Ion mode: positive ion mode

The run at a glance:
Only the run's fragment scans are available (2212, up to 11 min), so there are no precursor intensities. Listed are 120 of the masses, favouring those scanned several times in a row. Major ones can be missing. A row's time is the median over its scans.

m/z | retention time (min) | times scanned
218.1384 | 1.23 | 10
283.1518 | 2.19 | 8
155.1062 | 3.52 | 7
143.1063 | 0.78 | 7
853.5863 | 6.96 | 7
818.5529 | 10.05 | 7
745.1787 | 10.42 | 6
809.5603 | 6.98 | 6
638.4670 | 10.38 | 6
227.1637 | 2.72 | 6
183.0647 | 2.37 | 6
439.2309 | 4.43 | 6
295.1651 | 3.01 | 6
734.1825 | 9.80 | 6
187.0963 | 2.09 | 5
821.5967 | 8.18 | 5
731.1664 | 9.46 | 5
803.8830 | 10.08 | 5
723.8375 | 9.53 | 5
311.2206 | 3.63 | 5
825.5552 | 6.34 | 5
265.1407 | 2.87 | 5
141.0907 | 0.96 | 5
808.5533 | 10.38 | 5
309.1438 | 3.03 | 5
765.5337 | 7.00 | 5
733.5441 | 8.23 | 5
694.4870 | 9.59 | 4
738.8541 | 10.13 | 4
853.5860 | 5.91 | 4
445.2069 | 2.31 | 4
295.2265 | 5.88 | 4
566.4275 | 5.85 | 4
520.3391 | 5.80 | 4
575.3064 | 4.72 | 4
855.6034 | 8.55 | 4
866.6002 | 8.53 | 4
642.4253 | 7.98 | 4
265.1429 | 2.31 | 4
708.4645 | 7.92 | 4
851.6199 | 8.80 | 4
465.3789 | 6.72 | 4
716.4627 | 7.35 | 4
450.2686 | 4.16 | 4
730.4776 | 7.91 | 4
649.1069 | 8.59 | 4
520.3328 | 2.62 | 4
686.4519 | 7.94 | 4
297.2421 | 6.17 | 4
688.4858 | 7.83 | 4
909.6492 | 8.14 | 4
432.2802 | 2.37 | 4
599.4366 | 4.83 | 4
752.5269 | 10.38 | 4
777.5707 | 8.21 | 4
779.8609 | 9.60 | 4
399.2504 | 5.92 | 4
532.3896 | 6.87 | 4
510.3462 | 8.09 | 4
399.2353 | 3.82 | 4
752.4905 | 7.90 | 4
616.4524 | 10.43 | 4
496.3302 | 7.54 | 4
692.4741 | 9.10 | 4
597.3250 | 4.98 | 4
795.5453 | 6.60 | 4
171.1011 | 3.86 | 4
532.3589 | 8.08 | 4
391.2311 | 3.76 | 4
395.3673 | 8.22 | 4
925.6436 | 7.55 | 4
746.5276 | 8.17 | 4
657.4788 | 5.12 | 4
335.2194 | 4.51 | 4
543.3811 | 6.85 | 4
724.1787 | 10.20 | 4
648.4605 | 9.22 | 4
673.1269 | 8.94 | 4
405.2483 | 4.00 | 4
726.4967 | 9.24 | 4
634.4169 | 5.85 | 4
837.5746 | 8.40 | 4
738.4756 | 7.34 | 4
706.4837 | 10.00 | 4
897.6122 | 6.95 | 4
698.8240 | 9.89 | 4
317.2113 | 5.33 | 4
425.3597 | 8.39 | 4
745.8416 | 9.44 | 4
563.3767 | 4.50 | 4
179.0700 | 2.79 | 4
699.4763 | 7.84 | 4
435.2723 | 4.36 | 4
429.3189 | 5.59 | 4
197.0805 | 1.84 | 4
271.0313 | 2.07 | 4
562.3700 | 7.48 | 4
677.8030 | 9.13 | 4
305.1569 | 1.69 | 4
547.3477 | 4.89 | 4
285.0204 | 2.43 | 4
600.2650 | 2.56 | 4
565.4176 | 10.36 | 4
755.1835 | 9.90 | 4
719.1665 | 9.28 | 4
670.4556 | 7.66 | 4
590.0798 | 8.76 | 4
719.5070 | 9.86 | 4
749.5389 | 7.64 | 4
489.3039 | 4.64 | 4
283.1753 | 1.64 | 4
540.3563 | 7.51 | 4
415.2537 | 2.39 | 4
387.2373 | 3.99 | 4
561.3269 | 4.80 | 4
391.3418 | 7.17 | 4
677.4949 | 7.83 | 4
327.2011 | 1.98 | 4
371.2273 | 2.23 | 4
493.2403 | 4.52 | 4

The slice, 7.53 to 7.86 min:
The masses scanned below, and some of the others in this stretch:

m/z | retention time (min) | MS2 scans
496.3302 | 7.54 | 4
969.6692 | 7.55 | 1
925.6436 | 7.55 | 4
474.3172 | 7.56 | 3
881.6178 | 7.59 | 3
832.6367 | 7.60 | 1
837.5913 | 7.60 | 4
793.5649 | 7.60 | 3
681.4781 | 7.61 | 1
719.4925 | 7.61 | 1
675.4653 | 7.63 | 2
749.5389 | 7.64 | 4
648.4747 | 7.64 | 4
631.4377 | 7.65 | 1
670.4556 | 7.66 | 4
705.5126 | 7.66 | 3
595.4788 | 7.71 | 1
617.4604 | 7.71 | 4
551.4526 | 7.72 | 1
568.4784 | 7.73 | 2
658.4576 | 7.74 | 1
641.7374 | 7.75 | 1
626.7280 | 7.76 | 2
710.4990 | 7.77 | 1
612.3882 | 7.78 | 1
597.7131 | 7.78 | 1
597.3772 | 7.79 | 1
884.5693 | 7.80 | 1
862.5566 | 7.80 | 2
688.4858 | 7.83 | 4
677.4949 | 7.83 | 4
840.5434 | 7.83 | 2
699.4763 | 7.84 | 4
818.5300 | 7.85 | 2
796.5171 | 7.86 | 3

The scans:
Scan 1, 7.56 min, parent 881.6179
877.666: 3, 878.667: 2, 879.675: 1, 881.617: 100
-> Tentative composition C44H90NaO15+. Another ion of the same compound would help confirm this.

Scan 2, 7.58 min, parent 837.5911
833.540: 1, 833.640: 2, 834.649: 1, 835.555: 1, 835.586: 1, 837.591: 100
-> Tentative composition C42H86NaO14+. Another ion of the same compound would help confirm this.

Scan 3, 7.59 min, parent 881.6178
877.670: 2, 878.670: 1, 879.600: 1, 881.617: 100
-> Tentative composition C44H90NaO15+. Another ion of the same compound would help confirm this.

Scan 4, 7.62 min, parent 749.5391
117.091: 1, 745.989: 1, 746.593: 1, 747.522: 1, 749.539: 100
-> Tentative composition C38H78NaO12+. Another ion of the same compound would help confirm this.

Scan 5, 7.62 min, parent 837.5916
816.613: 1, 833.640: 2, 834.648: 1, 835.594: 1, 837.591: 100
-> Tentative composition C42H86NaO14+. Another ion of the same compound would help confirm this.

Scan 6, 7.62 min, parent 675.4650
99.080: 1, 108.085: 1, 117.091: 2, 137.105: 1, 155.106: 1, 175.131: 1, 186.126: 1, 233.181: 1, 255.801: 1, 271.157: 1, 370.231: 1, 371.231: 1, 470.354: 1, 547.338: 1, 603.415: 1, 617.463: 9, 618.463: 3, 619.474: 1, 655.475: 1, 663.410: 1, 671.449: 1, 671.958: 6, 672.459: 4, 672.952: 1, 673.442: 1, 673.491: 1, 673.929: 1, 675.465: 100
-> Fragments with one fitting formula: 155.106 C9H15O2+, 117.091 C6H13O2+, 99.080 C6H11O+.

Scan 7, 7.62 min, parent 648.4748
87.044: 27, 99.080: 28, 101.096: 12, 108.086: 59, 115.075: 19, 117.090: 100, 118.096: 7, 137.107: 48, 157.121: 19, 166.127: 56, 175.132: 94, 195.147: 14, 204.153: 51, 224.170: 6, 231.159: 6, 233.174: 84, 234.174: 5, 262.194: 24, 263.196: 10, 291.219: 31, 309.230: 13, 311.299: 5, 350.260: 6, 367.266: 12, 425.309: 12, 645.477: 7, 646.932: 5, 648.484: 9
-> Fragments with one fitting formula: 137.107 C8H13N2+, 101.096 C6H13O+, 87.044 C4H7O2+.

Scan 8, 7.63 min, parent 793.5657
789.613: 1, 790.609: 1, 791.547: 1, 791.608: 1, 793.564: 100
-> Tentative composition C40H82NaO13+. Another ion of the same compound would help confirm this.

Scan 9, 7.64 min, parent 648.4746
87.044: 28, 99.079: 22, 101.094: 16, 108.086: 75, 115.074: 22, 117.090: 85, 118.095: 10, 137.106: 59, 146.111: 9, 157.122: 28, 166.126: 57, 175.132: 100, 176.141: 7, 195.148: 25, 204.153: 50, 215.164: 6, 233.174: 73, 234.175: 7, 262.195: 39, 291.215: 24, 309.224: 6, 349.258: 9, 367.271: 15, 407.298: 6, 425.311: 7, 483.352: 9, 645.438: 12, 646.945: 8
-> Fragments with one fitting formula: 157.122 C9H17O2+, 87.044 C4H7O2+.

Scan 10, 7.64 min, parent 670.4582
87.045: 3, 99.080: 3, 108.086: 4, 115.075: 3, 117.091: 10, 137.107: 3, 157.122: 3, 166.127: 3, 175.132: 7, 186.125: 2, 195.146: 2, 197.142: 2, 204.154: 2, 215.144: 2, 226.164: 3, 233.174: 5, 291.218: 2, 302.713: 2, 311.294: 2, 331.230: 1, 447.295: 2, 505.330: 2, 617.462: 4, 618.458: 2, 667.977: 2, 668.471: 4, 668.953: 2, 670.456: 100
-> Fragments with one fitting formula: 157.122 C9H17O2+, 137.107 C8H13N2+, 117.091 C6H13O2+, 99.080 C6H11O+.

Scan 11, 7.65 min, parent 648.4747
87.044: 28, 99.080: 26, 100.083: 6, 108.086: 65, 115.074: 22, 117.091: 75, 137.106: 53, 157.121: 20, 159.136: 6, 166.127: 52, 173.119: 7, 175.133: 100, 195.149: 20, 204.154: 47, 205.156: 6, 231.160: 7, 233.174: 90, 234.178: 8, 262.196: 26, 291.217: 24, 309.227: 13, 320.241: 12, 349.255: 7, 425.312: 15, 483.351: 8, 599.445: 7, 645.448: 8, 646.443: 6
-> Fragments with one fitting formula: 117.091 C6H13O2+, 99.080 C6H11O+, 87.044 C4H7O2+.

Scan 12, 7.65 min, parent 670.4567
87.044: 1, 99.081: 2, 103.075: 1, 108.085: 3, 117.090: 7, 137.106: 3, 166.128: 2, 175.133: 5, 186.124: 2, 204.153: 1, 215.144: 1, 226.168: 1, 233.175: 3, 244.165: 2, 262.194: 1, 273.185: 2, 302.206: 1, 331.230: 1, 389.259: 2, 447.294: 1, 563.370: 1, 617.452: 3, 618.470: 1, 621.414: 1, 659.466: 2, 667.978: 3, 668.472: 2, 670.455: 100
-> Fragments with one fitting formula: 137.106 C8H13N2+, 103.075 C5H11O2+, 99.081 C6H11O+, 87.044 C4H7O2+.

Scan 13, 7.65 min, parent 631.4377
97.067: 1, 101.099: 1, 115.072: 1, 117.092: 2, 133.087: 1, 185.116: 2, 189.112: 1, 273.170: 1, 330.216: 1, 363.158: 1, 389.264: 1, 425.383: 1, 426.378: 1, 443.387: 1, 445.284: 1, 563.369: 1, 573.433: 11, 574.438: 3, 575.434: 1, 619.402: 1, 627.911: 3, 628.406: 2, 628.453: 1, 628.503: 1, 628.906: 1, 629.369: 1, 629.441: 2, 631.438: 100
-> Tentative composition C32H64NaO10+. This scan alone may not settle the call.

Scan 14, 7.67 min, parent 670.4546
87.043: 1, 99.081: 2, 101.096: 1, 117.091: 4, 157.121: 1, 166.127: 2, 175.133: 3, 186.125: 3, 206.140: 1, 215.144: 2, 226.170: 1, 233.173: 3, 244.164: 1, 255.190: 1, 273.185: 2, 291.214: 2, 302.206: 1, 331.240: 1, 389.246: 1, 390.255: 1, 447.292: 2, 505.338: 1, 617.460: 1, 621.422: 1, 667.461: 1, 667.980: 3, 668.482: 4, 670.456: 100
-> Fragments with one fitting formula: 117.091 C6H13O2+, 101.096 C6H13O+, 99.081 C6H11O+.

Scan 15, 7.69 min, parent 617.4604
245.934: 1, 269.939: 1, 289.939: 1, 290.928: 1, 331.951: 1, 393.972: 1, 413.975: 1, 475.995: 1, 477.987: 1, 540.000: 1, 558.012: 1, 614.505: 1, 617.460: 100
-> Tentative composition C32H66NaO9+. Another ion of the same compound would help confirm this.

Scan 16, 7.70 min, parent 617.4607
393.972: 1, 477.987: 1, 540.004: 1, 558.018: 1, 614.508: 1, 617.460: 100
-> Tentative composition C32H66NaO9+. Another ion of the same compound would help confirm this.

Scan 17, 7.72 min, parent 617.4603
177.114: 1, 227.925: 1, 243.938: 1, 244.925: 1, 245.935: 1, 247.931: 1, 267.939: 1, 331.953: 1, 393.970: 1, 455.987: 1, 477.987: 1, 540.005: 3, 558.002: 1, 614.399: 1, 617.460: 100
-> Tentative composition C32H66NaO9+. Another ion of the same compound would help confirm this.

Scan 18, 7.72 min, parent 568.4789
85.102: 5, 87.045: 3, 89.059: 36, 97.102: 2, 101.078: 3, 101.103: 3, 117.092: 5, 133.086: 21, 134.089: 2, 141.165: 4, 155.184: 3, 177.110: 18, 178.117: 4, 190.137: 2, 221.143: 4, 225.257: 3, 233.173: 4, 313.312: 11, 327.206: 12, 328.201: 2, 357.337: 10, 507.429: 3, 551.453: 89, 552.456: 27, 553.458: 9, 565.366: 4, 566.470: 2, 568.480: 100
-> Tentative composition C30H66NO8+. Another ion of the same compound would help confirm this.

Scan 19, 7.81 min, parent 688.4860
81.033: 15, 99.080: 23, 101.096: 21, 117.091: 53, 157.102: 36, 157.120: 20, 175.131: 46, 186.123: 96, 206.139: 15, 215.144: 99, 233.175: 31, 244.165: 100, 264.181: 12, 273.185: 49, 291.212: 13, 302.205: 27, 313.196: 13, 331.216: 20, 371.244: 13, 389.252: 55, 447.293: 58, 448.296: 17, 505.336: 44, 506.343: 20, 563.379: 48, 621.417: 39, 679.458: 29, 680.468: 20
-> Fragments with one fitting formula: 117.091 C6H13O2+, 101.096 C6H13O+.

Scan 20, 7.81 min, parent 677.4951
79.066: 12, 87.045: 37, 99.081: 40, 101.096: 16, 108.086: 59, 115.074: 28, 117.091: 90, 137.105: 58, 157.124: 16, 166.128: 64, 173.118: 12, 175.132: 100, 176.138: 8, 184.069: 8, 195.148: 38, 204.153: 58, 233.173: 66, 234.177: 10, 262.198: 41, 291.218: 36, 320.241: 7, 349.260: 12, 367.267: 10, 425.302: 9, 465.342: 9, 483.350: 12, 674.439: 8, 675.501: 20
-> Fragments with one fitting formula: 117.091 C6H13O2+, 101.096 C6H13O+, 99.081 C6H11O+.

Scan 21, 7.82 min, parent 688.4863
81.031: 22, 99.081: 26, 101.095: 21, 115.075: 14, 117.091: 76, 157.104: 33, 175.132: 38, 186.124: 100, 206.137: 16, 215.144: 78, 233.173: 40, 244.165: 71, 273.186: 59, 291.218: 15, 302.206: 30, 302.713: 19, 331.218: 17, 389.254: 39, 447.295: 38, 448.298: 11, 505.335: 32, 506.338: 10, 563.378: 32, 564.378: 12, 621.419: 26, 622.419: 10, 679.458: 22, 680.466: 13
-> Fragments with one fitting formula: 117.091 C6H13O2+, 99.081 C6H11O+.

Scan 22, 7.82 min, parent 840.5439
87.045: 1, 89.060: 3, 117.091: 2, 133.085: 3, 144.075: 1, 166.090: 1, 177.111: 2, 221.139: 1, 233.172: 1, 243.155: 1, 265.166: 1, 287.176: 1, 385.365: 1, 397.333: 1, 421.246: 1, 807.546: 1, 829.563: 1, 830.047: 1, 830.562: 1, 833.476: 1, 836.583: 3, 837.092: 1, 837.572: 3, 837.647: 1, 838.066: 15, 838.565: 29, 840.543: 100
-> Fragments with one fitting formula: 117.091 C6H13O2+, 89.060 C4H9O2+.

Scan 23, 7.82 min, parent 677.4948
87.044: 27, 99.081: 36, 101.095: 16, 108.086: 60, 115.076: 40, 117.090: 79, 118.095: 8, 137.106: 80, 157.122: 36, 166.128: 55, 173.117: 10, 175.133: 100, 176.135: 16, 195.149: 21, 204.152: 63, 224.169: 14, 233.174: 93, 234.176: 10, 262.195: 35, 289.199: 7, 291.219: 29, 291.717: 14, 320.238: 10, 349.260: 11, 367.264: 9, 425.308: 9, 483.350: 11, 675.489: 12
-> Fragments with one fitting formula: 173.117 C9H17O3+, 137.106 C8H13N2+, 99.081 C6H11O+, 87.044 C4H7O2+.

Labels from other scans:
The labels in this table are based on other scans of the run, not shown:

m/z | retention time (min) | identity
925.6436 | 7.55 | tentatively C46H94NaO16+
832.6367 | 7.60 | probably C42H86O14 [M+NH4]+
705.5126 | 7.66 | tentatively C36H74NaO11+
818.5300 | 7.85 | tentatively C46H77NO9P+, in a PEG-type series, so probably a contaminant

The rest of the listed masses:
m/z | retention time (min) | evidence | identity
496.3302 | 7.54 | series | likely an ethoxylated polymer, in a series 44.026 Da apart in neutral mass
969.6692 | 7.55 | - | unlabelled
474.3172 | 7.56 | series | likely an ethoxylated polymer, in a series 44.026 Da apart in neutral mass
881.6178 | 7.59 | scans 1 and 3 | tentatively C44H90NaO15+
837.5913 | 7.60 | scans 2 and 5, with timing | probably [M+Na]+ of the molecule that gives 832.6367 (C42H86O14)
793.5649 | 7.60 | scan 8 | tentatively C40H82NaO13+
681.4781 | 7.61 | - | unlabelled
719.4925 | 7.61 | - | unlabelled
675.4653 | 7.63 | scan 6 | unlabelled
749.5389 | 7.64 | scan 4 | tentatively C38H78NaO12+
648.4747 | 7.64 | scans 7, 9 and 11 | unlabelled
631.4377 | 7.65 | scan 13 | tentatively C32H64NaO10+
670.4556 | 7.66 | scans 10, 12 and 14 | unlabelled
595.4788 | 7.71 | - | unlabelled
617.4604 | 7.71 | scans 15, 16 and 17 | tentatively C32H66NaO9+
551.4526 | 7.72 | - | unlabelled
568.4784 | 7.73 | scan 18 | tentatively C30H66NO8+
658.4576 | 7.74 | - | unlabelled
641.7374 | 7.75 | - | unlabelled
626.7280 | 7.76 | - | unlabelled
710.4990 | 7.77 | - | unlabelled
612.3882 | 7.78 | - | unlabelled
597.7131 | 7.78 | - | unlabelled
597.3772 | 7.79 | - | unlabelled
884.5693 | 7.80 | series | likely an ethoxylated polymer, in a series 44.026 Da apart in neutral mass
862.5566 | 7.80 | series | likely an ethoxylated polymer, in a series 44.026 Da apart in neutral mass
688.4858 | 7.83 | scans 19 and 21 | unlabelled
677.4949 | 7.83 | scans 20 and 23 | unlabelled
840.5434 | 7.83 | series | likely an ethoxylated polymer, in a series 44.026 Da apart in neutral mass
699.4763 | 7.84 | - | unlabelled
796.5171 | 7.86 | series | likely an ethoxylated polymer, in a series 44.026 Da apart in neutral mass

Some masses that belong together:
- At 7.60 min, 2 masses probably come from one molecule, C42H86O14: 832.6367 [M+NH4]+ and 837.5913 [M+Na]+.